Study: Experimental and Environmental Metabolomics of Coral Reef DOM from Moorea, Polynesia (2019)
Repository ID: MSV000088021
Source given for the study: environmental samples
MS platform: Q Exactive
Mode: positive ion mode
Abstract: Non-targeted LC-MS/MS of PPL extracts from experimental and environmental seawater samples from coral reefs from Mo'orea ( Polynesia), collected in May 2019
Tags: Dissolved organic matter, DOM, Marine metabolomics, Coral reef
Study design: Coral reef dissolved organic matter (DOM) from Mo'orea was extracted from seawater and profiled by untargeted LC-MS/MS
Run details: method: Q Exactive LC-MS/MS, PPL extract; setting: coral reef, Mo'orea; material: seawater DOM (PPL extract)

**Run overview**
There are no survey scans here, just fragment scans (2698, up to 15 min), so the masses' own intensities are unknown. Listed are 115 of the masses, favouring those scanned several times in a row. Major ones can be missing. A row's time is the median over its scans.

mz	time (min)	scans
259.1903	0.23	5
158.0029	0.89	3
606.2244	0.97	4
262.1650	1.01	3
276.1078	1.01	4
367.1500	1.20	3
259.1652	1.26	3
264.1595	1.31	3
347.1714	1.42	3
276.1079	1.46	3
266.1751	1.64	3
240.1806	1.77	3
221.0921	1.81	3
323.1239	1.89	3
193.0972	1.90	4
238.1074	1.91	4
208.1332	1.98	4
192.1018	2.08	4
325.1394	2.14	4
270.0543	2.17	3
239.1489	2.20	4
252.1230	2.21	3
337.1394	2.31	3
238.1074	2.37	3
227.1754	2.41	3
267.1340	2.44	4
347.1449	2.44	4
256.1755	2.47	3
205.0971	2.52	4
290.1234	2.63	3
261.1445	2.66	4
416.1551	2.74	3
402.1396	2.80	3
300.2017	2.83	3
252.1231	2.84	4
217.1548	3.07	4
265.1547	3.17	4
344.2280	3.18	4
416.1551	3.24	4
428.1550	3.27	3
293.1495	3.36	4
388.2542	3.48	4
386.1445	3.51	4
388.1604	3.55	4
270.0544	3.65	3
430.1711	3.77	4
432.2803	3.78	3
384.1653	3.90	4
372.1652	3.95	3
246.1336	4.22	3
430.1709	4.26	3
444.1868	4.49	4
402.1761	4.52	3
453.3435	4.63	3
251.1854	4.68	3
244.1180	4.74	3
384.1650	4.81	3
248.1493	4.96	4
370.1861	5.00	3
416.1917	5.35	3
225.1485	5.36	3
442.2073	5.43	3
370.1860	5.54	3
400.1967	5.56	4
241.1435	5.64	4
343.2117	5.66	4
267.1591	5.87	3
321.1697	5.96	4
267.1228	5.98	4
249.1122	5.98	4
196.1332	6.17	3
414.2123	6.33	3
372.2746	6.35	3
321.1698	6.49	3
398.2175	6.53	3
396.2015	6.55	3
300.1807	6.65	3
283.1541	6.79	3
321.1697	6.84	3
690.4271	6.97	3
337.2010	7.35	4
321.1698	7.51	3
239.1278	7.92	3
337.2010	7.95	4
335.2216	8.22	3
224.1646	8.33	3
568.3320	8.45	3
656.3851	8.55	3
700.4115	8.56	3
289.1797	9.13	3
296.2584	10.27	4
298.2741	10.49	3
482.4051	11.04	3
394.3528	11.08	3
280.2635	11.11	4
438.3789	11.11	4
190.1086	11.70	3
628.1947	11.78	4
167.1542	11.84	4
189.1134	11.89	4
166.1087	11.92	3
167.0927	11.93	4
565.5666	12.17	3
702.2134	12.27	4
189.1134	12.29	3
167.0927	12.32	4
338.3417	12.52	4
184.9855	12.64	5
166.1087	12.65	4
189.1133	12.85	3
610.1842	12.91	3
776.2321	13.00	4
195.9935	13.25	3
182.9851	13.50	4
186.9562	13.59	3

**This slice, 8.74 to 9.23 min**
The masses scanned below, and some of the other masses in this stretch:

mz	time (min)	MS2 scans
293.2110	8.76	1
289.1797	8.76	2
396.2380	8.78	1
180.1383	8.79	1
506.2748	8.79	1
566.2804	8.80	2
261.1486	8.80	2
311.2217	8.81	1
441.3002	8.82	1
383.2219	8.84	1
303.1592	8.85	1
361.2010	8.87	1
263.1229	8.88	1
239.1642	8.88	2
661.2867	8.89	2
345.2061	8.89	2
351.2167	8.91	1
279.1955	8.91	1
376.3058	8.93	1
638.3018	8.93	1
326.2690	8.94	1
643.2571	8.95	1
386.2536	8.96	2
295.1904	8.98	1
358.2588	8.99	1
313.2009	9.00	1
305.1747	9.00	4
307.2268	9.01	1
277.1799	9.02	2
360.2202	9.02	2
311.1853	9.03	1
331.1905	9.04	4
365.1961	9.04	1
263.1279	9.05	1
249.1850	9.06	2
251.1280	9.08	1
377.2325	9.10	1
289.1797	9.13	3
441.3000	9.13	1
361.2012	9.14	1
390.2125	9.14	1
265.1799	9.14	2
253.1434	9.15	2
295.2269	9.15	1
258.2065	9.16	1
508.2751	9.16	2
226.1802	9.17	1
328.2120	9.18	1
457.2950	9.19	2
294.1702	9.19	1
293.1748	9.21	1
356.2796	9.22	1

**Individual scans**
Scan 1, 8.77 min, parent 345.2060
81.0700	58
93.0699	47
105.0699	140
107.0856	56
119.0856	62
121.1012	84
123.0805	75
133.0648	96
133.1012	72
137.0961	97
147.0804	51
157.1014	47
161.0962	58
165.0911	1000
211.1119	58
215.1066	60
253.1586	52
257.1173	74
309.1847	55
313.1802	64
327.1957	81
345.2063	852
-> The ion is C21H29O4+. Estimated probability 1.00.
Annotated peaks: 81.0700 C6H9+ | 93.0699 C7H9+ | 105.0699 C8H9+ | 107.0856 C8H11+ | 119.0856 C9H11+ | 123.0805 C8H11O+ | 133.0648 C9H9O+ | 133.1012 C10H13+ | 137.0961 C9H13O+ | 147.0804 C10H11O+ | 157.1014 C12H13+ | 161.0962 C11H13O+ | 165.0911 C10H13O2+ | 211.1119 C15H15O+ | 215.1066 C14H15O2+ | 253.1586 C18H21O+ (C3H8O3 lost) | 257.1173 C16H17O3+ (C5H12O lost) | 309.1847 C21H25O2+ (2 H2O lost) | 313.1802 C20H25O3+ (CH4O lost) | 327.1957 C21H27O3+ (H2O lost) | 345.2063 C21H29O4+ (precursor)

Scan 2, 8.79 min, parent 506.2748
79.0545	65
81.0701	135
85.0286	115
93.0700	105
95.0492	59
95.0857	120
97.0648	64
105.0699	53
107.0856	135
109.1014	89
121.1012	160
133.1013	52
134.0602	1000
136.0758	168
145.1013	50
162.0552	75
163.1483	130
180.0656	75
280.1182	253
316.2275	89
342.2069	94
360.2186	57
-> Best ion formula, uncertain: C27H40NO8+. Estimated probability 0.90.
Annotated peaks: 79.0545 C6H7+ | 81.0701 C6H9+ | 85.0286 C4H5O2+ | 93.0700 C7H9+ | 95.0492 C6H7O+ | 95.0857 C7H11+ | 97.0648 C6H9O+ | 105.0699 C8H9+ | 107.0856 C8H11+ | 109.1014 C8H13+ | 133.1013 C10H13+ | 134.0602 C8H8NO+ | 136.0758 C8H10NO+ | 145.1013 C11H13+ | 162.0552 C9H8NO2+ | 163.1483 C12H19+ | 180.0656 C9H10NO3+ | 280.1182 C14H18NO5+ | 316.2275 C20H30NO2+ | 342.2069 C21H28NO3+

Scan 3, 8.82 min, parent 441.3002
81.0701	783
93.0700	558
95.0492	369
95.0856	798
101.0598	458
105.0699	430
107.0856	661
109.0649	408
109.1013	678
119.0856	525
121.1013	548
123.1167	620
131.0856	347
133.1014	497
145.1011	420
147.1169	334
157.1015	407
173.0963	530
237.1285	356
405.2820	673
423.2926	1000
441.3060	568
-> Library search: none. No formula scored well. By mass alone: 157.1015 C12H13+, 147.1169 C11H15+, 145.1011 C11H13+, 133.1014 C10H13+, 131.0856 C10H11+, 123.1167 C9H15+, 119.0856 C9H11+, 109.1013 C8H13+, 109.0649 C7H9O+, 107.0856 C8H11+, 105.0699 C8H9+, 101.0598 C5H9O2+, 95.0856 C7H11+, 95.0492 C6H7O+, 93.0700 C7H9+, 81.0701 C6H9+.

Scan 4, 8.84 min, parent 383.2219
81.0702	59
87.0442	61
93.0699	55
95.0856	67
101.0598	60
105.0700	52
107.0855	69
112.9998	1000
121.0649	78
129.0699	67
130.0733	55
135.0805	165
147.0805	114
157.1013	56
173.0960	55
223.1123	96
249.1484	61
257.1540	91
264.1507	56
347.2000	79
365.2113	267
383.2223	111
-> Best ion formula, uncertain: C24H31O4+. Much of the strong signal is not assigned to this ion.

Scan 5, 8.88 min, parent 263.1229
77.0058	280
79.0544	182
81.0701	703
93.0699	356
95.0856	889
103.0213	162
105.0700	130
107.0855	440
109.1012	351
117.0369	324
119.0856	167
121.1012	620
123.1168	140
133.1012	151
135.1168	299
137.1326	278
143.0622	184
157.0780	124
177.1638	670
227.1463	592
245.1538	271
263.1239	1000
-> Best ion formula, uncertain: C13H24ClOS+. Estimated probability 0.53.
Annotated peaks: 77.0058 C2H5OS+ | 79.0544 C6H7+ | 81.0701 C6H9+ | 93.0699 C7H9+ | 95.0856 C7H11+ | 103.0213 C4H7OS+ | 105.0700 C8H9+ | 107.0855 C8H11+ | 109.1012 C8H13+ | 117.0369 C5H9OS+ | 119.0856 C9H11+ | 123.1168 C9H15+ | 133.1012 C10H13+ | 135.1168 C10H15+ | 137.1326 C10H17+ | 143.0622 C8H12Cl+ | 157.0780 C9H14Cl+ | 177.1638 C13H21+ | 227.1463 C13H23OS+ (HCl lost) | 263.1239 C13H24ClOS+ (precursor)

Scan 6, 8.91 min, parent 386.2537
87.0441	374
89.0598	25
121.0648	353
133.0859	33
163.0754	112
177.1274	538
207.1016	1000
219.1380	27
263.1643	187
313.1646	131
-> [M+NH4]+ of C20H32O6, probably Cc1cc(CCC(=O)OCCOCCOCCO)cc(C(C)(C)C)c1O. Estimated probability 0.80.
Annotated peaks: 87.0441 C4H7O2+ | 121.0648 C8H9O+ | 163.0754 C10H11O2+ | 177.1274 C12H17O+ | 207.1016 C12H15O3+ | 313.1646 C16H25O6+ (C4H11N lost)
Candidates for C20H32O6 [M+NH4]+, with the chance of each: Cc1cc(CCC(=O)OCCOCCOCCO)cc(C(C)(C)C)c1O: 0.80 | none of these: 0.20

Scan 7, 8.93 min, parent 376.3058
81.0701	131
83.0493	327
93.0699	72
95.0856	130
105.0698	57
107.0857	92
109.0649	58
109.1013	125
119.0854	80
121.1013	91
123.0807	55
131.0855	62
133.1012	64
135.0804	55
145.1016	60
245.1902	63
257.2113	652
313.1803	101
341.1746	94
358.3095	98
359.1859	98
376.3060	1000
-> Best ion formula, uncertain: C20H42NO5+. This scan alone may not settle the call. Estimated probability 0.70.
Annotated peaks: 81.0701 C6H9+ | 83.0493 C5H7O+ | 93.0699 C7H9+ | 95.0856 C7H11+ | 105.0698 C8H9+ | 107.0857 C8H11+ | 109.0649 C7H9O+ | 109.1013 C8H13+ | 119.0854 C9H11+ | 123.0807 C8H11O+ | 131.0855 C10H11+ | 133.1012 C10H13+ | 135.0804 C9H11O+ | 145.1016 C11H13+ | 245.1902 C17H25O+ | 257.2113 C15H29O3+ | 376.3060 C20H42NO5+ (precursor)

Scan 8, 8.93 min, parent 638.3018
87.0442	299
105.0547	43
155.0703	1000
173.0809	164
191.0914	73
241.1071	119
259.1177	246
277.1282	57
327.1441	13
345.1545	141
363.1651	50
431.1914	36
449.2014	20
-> [M+NH4]+ of C28H44O15, probably CC(O)CC(=O)OC(C)CC(=O)OC(C)CC(=O)OC(C)CC(=O)OC(C)CC(=O)OC(C)CC(=O)OC(C)CC(=O)O. Estimated probability 0.75. Class: Carboxylic acids and derivatives.
Annotated peaks: 87.0442 C4H7O2+ | 105.0547 C4H9O3+ | 155.0703 C8H11O3+ | 173.0809 C8H13O4+ | 191.0914 C8H15O5+ | 241.1071 C12H17O5+ | 259.1177 C12H19O6+ | 277.1282 C12H21O7+ | 345.1545 C16H25O8+ | 363.1651 C16H27O9+
Candidates for C28H44O15 [M+NH4]+, with the chance of each: CC(O)CC(=O)OC(C)CC(=O)OC(C)CC(=O)OC(C)CC(=O)OC(C)CC(=O)OC(C)CC(=O)OC(C)CC(=O)O: 0.75 | none of these: 0.25

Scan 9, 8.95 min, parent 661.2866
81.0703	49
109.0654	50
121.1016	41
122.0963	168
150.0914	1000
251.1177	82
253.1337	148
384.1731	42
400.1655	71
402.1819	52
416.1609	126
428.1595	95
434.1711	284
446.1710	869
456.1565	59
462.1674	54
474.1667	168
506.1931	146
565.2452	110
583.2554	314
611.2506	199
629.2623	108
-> C35H41N4O9+; most likely C35H40N4O9 as [M+H]+. No structure assigned. Estimated probability 1.00. Class: Tetrapyrroles and derivatives.
Annotated peaks: 81.0703 C6H9+ | 109.0654 C7H9O+ | 122.0963 C8H12N+ | 150.0914 C9H12NO+ | 251.1177 C16H15N2O+ | 253.1337 C16H17N2O+ | 400.1655 C24H22N3O3+ | 402.1819 C24H24N3O3+ | 416.1609 C24H22N3O4+ | 428.1595 C25H22N3O4+ | 434.1711 C24H24N3O5+ | 446.1710 C25H24N3O5+ | 456.1565 C26H22N3O5+ | 474.1667 C26H24N3O6+ | 506.1931 C27H28N3O7+ | 583.2554 C33H35N4O6+ (C2H6O3 lost) | 611.2506 C34H35N4O7+ | 629.2623 C34H37N4O8+ (CH4O lost)

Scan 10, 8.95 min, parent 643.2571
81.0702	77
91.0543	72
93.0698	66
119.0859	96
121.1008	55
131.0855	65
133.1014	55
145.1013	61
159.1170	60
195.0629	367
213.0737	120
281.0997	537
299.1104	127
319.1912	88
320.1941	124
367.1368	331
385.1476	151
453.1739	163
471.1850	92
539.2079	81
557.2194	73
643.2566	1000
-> Comes out with scan 8, and together they fit one molecule, C28H44O15, as [M+NH4]+ there and [M+Na]+ here. Tentatively CC(O)CC(=O)OC(C)CC(=O)OC(C)CC(=O)OC(C)CC(=O)OC(C)CC(=O)OC(C)CC(=O)OC(C)CC(=O)O (C28H44O15, [M+Na]+). Estimated probability 0.52. Class: Carboxylic acids and derivatives.
Annotated peaks: 81.0702 C6H9+ | 91.0543 C7H7+ | 93.0698 C7H9+ | 119.0859 C9H11+ | 131.0855 C10H11+ | 133.1014 C10H13+ | 145.1013 C11H13+ | 159.1170 C12H15+ | 195.0629 C8H12NaO4+ | 213.0737 C8H14NaO5+ | 281.0997 C12H18NaO6+ | 299.1104 C12H20NaO7+ | 319.1912 C19H27O4+ | 367.1368 C16H24NaO8+ | 385.1476 C16H26NaO9+ | 453.1739 C20H30NaO10+ | 557.2194 C24H38NaO13+ (C4H6O2 lost) | 643.2566 C28H44NaO15+ (precursor)
Candidates for C28H44O15 [M+Na]+, with the chance of each: CC(O)CC(=O)OC(C)CC(=O)OC(C)CC(=O)OC(C)CC(=O)OC(C)CC(=O)OC(C)CC(=O)OC(C)CC(=O)O: 0.52 | none of these: 0.48

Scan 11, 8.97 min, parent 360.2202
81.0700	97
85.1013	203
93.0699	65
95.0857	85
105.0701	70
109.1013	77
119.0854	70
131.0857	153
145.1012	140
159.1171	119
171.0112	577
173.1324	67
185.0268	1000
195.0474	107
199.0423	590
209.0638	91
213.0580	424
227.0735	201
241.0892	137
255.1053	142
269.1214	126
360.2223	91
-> C18H34NO4S+; most likely C18H30O4S as [M+NH4]+. No structure assigned. Estimated probability 0.77.
Annotated peaks: 81.0700 C6H9+ | 85.1013 C6H13+ | 93.0699 C7H9+ | 95.0857 C7H11+ | 105.0701 C8H9+ | 109.1013 C8H13+ | 119.0854 C9H11+ | 131.0857 C10H11+ | 145.1012 C11H13+ | 159.1171 C12H15+ | 171.0112 C7H7O3S+ | 173.1324 C13H17+ | 185.0268 C8H9O3S+ | 195.0474 C10H11O2S+ | 360.2223 C18H34NO4S+ (precursor)

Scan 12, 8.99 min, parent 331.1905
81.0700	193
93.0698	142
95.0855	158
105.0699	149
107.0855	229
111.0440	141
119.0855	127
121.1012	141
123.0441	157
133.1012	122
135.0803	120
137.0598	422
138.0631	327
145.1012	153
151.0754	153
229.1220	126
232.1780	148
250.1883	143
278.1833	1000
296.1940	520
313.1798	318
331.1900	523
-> The ion is C20H27O4+. Estimated probability 0.98.
Annotated peaks: 81.0700 C6H9+ | 93.0698 C7H9+ | 95.0855 C7H11+ | 105.0699 C8H9+ | 107.0855 C8H11+ | 111.0440 C6H7O2+ | 119.0855 C9H11+ | 123.0441 C7H7O2+ | 133.1012 C10H13+ | 135.0803 C9H11O+ | 137.0598 C8H9O2+ | 145.1012 C11H13+ | 151.0754 C9H11O2+ | 229.1220 C15H17O2+ | 313.1798 C20H25O3+ (H2O lost) | 331.1900 C20H27O4+ (precursor)

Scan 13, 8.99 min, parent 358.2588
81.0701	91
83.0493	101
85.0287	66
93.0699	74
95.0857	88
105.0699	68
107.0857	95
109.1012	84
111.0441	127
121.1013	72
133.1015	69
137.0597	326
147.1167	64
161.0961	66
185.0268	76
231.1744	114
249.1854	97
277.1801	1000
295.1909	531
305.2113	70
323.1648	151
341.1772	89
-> C19H36NO5+; most likely C19H32O5 as [M+NH4]+. No structure assigned. Estimated probability 0.93.
Annotated peaks: 81.0701 C6H9+ | 83.0493 C5H7O+ | 85.0287 C4H5O2+ | 93.0699 C7H9+ | 95.0857 C7H11+ | 105.0699 C8H9+ | 107.0857 C8H11+ | 109.1012 C8H13+ | 111.0441 C6H7O2+ | 133.1015 C10H13+ | 137.0597 C8H9O2+ | 147.1167 C11H15+ | 161.0961 C11H13O+ | 231.1744 C16H23O+ | 249.1854 C16H25O2+ | 277.1801 C17H25O3+ | 295.1909 C17H27O4+ | 305.2113 C19H29O3+ (2 H2O + NH3 lost)
Candidates for C19H32O5 [M+NH4]+, with the chance of each: COC(=O)CCCCCCCCCCC1(OC)OC(=O)C(C)=C1C: 0.38 | none of these: 0.62

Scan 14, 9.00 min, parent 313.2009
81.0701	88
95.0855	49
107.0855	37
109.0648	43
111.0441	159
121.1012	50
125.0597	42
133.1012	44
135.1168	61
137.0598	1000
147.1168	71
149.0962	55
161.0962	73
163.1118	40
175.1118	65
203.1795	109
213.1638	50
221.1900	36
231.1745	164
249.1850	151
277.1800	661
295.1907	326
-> The ion is C17H29O5+. Estimated probability 0.99.
Annotated peaks: 81.0701 C6H9+ | 95.0855 C7H11+ | 109.0648 C7H9O+ | 111.0441 C6H7O2+ | 125.0597 C7H9O2+ | 133.1012 C10H13+ | 135.1168 C10H15+ | 137.0598 C8H9O2+ | 147.1168 C11H15+ | 149.0962 C10H13O+ | 161.0962 C11H13O+ | 203.1795 C15H23+ | 213.1638 C16H21+ | 231.1745 C16H23O+ | 249.1850 C16H25O2+ (CH2O2 + H2O lost) | 277.1800 C17H25O3+ (2 H2O lost) | 295.1907 C17H27O4+ (H2O lost)

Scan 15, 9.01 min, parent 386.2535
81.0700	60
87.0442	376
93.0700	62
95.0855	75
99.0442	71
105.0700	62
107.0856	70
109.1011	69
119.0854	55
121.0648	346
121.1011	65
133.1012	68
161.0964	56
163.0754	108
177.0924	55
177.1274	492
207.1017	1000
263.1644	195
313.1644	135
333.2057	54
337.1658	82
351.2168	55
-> [M+NH4]+ of C20H32O6, probably Cc1cc(CCC(=O)OCCOCCOCCO)cc(C(C)(C)C)c1O. Estimated probability 0.76.
Annotated peaks: 81.0700 C6H9+ | 87.0442 C4H7O2+ | 93.0700 C7H9+ | 95.0855 C7H11+ | 99.0442 C5H7O2+ | 105.0700 C8H9+ | 107.0856 C8H11+ | 109.1011 C8H13+ | 119.0854 C9H11+ | 121.0648 C8H9O+ | 133.1012 C10H13+ | 161.0964 C11H13O+ | 163.0754 C10H11O2+ | 177.1274 C12H17O+ | 207.1017 C12H15O3+ | 313.1644 C16H25O6+ (C4H11N lost) | 333.2057 C20H29O4+ (2 H2O + NH3 lost) | 351.2168 C20H31O5+ (H2O + NH3 lost)
Candidates for C20H32O6 [M+NH4]+, with the chance of each: Cc1cc(CCC(=O)OCCOCCOCCO)cc(C(C)(C)C)c1O: 0.76 | none of these: 0.24

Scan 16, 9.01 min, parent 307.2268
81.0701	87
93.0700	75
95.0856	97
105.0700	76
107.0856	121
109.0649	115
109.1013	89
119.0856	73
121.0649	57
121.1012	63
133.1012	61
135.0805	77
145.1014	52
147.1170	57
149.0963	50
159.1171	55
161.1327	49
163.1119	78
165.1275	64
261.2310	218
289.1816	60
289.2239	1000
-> The ion is C19H31O3+. Much of the strong signal is not assigned to this ion.

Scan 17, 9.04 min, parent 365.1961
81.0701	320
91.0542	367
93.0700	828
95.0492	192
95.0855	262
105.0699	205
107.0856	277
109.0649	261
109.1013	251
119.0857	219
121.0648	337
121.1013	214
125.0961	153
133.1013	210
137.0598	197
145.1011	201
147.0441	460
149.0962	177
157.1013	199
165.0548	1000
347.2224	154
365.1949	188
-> Best ion formula, uncertain: C20H29O6+. Estimated probability 0.87.
Annotated peaks: 81.0701 C6H9+ | 91.0542 C7H7+ | 93.0700 C7H9+ | 95.0492 C6H7O+ | 95.0855 C7H11+ | 105.0699 C8H9+ | 107.0856 C8H11+ | 109.0649 C7H9O+ | 109.1013 C8H13+ | 119.0857 C9H11+ | 121.0648 C8H9O+ | 125.0961 C8H13O+ | 133.1013 C10H13+ | 137.0598 C8H9O2+ | 145.1011 C11H13+ | 147.0441 C9H7O2+ | 149.0962 C10H13O+ | 157.1013 C12H13+ | 165.0548 C9H9O3+ | 365.1949 C20H29O6+ (precursor)

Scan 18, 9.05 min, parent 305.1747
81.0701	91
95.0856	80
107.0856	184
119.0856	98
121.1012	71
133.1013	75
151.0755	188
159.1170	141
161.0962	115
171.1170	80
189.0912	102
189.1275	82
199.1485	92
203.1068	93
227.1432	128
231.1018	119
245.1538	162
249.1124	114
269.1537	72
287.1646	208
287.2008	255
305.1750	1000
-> The ion is C18H25O4+. Estimated probability 1.00.
Annotated peaks: 81.0701 C6H9+ | 95.0856 C7H11+ | 107.0856 C8H11+ | 119.0856 C9H11+ | 133.1013 C10H13+ | 151.0755 C9H11O2+ | 159.1170 C12H15+ | 161.0962 C11H13O+ | 171.1170 C13H15+ | 189.0912 C12H13O2+ | 189.1275 C13H17O+ | 199.1485 C15H19+ | 203.1068 C13H15O2+ | 227.1432 C16H19O+ (C2H6O3 lost) | 231.1018 C14H15O3+ (C4H10O lost) | 245.1538 C16H21O2+ (C2H4O2 lost) | 249.1124 C14H17O4+ (C4H8 lost) | 269.1537 C18H21O2+ (2 H2O lost) | 287.1646 C18H23O3+ (H2O lost) | 305.1750 C18H25O4+ (precursor)

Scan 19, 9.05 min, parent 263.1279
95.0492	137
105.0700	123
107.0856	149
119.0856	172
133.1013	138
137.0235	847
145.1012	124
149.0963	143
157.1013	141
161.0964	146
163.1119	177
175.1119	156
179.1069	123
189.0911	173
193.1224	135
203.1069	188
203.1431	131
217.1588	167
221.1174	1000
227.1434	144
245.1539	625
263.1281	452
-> The ion is C15H19O4+. Estimated probability 1.00.
Annotated peaks: 95.0492 C6H7O+ | 105.0700 C8H9+ | 107.0856 C8H11+ | 119.0856 C9H11+ | 133.1013 C10H13+ | 137.0235 C7H5O3+ | 145.1012 C11H13+ | 149.0963 C10H13O+ | 157.1013 C12H13+ | 161.0964 C11H13O+ | 163.1119 C11H15O+ | 175.1119 C12H15O+ (C3H4O3 lost) | 179.1069 C11H15O2+ (C4H4O2 lost) | 189.0911 C12H13O2+ (C3H6O2 lost) | 193.1224 C12H17O2+ (C3H2O2 lost) | 203.1069 C13H15O2+ (C2H4O2 lost) | 221.1174 C13H17O3+ (C2H2O lost) | 263.1281 C15H19O4+ (precursor)

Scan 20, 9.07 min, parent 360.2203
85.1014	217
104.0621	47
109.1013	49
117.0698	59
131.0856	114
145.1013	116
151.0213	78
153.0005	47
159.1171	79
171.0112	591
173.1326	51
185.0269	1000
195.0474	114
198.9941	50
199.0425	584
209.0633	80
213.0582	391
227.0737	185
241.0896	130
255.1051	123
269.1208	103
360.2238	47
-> C18H34NO4S+; most likely C18H30O4S as [M+NH4]+. No structure assigned. Estimated probability 0.79.
Annotated peaks: 85.1014 C6H13+ | 109.1013 C8H13+ | 117.0698 C9H9+ | 131.0856 C10H11+ | 145.1013 C11H13+ | 151.0213 C8H7OS+ | 153.0005 C7H5O2S+ | 159.1171 C12H15+ | 171.0112 C7H7O3S+ | 173.1326 C13H17+ | 185.0269 C8H9O3S+ | 195.0474 C10H11O2S+ | 360.2238 C18H34NO4S+ (precursor)

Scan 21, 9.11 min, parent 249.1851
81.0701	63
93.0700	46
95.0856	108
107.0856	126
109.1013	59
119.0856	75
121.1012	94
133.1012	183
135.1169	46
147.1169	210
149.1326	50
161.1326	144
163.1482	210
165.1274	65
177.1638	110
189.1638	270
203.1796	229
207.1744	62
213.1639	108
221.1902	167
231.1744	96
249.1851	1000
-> The ion is C16H25O2+. Estimated probability 1.00.
Annotated peaks: 81.0701 C6H9+ | 93.0700 C7H9+ | 95.0856 C7H11+ | 107.0856 C8H11+ | 109.1013 C8H13+ | 119.0856 C9H11+ | 133.1012 C10H13+ | 135.1169 C10H15+ | 147.1169 C11H15+ | 149.1326 C11H17+ | 161.1326 C12H17+ (C4H8O2 lost) | 163.1482 C12H19+ (C4H6O2 lost) | 165.1274 C11H17O+ (C5H8O lost) | 177.1638 C13H21+ (C3H4O2 lost) | 189.1638 C14H21+ (C2H4O2 lost) | 203.1796 C15H23+ (CH2O2 lost) | 207.1744 C14H23O+ (C2H2O lost) | 213.1639 C16H21+ (2 H2O lost) | 221.1902 C15H25O+ (CO lost) | 231.1744 C16H23O+ (H2O lost) | 249.1851 C16H25O2+ (precursor)

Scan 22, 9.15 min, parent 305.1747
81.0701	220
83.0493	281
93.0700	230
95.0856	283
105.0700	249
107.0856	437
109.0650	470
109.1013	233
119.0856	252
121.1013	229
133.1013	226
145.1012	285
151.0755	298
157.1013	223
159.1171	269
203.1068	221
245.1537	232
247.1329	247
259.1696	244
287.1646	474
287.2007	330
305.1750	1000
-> The ion is C18H25O4+. Estimated probability 1.00.
Annotated peaks: 81.0701 C6H9+ | 83.0493 C5H7O+ | 93.0700 C7H9+ | 95.0856 C7H11+ | 105.0700 C8H9+ | 107.0856 C8H11+ | 109.0650 C7H9O+ | 109.1013 C8H13+ | 119.0856 C9H11+ | 133.1013 C10H13+ | 145.1012 C11H13+ | 151.0755 C9H11O2+ | 157.1013 C12H13+ | 159.1171 C12H15+ | 203.1068 C13H15O2+ | 245.1537 C16H21O2+ (C2H4O2 lost) | 247.1329 C15H19O3+ (C3H6O lost) | 259.1696 C17H23O2+ (CH2O2 lost) | 287.1646 C18H23O3+ (H2O lost) | 305.1750 C18H25O4+ (precursor)

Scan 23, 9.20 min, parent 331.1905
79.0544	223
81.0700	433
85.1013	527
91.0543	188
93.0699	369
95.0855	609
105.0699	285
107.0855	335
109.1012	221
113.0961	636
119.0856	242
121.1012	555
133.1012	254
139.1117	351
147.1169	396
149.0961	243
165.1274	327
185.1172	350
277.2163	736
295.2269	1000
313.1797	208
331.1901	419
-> The ion is C20H27O4+. Estimated probability 1.00.
Annotated peaks: 79.0544 C6H7+ | 81.0700 C6H9+ | 85.1013 C6H13+ | 91.0543 C7H7+ | 93.0699 C7H9+ | 95.0855 C7H11+ | 105.0699 C8H9+ | 107.0855 C8H11+ | 109.1012 C8H13+ | 113.0961 C7H13O+ | 119.0856 C9H11+ | 133.1012 C10H13+ | 139.1117 C9H15O+ | 147.1169 C11H15+ | 149.0961 C10H13O+ | 165.1274 C11H17O+ | 185.1172 C10H17O3+ | 313.1797 C20H25O3+ (H2O lost) | 331.1901 C20H27O4+ (precursor)

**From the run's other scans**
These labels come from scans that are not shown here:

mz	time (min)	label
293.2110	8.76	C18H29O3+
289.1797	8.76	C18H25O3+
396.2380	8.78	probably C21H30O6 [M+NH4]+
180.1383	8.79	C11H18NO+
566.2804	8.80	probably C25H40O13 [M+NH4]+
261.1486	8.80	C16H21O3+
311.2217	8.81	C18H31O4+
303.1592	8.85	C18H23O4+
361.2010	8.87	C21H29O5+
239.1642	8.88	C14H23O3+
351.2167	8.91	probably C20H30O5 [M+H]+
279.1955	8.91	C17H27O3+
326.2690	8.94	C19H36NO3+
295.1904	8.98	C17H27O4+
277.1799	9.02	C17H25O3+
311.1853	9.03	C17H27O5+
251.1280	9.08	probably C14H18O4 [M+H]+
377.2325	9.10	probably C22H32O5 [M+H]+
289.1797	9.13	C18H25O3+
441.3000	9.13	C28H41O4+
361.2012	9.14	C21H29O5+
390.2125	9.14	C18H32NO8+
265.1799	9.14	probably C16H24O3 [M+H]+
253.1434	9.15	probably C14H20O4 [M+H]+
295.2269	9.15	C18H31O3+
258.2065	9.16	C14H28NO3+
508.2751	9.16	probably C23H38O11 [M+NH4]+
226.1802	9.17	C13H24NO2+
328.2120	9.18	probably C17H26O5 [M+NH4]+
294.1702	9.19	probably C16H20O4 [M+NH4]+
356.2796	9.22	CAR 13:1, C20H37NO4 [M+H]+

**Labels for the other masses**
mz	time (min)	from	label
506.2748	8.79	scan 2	tentatively C27H40NO8+
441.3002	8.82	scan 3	unknown
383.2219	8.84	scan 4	tentatively C24H31O4+ (the spectrum may be mixed)
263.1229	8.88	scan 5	tentatively C13H24ClOS+
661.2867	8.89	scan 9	probably C35H40N4O9 [M+H]+
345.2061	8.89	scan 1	C21H29O4+
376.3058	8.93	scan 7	tentatively C20H42NO5+
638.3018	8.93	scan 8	likely CC(O)CC(=O)OC(C)CC(=O)OC(C)CC(=O)OC(C)CC(=O)OC(C)CC(=O)OC(C)CC(=O)OC(C)CC(=O)O, C28H44O15 [M+NH4]+, usually a lab contaminant
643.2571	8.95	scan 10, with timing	probably [M+Na]+ of the molecule that gives 638.3018 (C28H44O15), usually a lab contaminant
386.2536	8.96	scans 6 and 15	likely Cc1cc(CCC(=O)OCCOCCOCCO)cc(C(C)(C)C)c1O, C20H32O6 [M+NH4]+, usually a lab contaminant
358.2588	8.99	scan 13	probably C19H32O5 [M+NH4]+
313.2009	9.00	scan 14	C17H29O5+
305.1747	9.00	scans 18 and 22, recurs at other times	C18H25O4+ (perhaps background, or a peak's tail)
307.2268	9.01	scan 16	probably C19H31O3+ (the spectrum may be mixed)
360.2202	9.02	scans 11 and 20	probably C18H30O4S [M+NH4]+
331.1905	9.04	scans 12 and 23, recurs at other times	C20H27O4+ (perhaps background, or a peak's tail)
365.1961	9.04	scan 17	tentatively C20H29O6+
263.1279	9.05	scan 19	C15H19O4+
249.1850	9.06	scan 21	C16H25O2+
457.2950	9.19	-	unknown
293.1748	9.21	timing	probably [M+H-H2O]+ of the molecule that gives 328.2120 (C17H26O5)

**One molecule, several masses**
- At 8.93 min, 2 masses probably come from one molecule, likely CC(O)CC(=O)OC(C)CC(=O)OC(C)CC(=O)OC(C)CC(=O)OC(C)CC(=O)OC(C)CC(=O)OC(C)CC(=O)O (C28H44O15), usually a lab contaminant: 638.3018 [M+NH4]+ and 643.2571 [M+Na]+.
- At 9.18 min, 2 masses probably come from one molecule, C17H26O5: 328.2120 [M+NH4]+ and 293.1748 [M+H-H2O]+.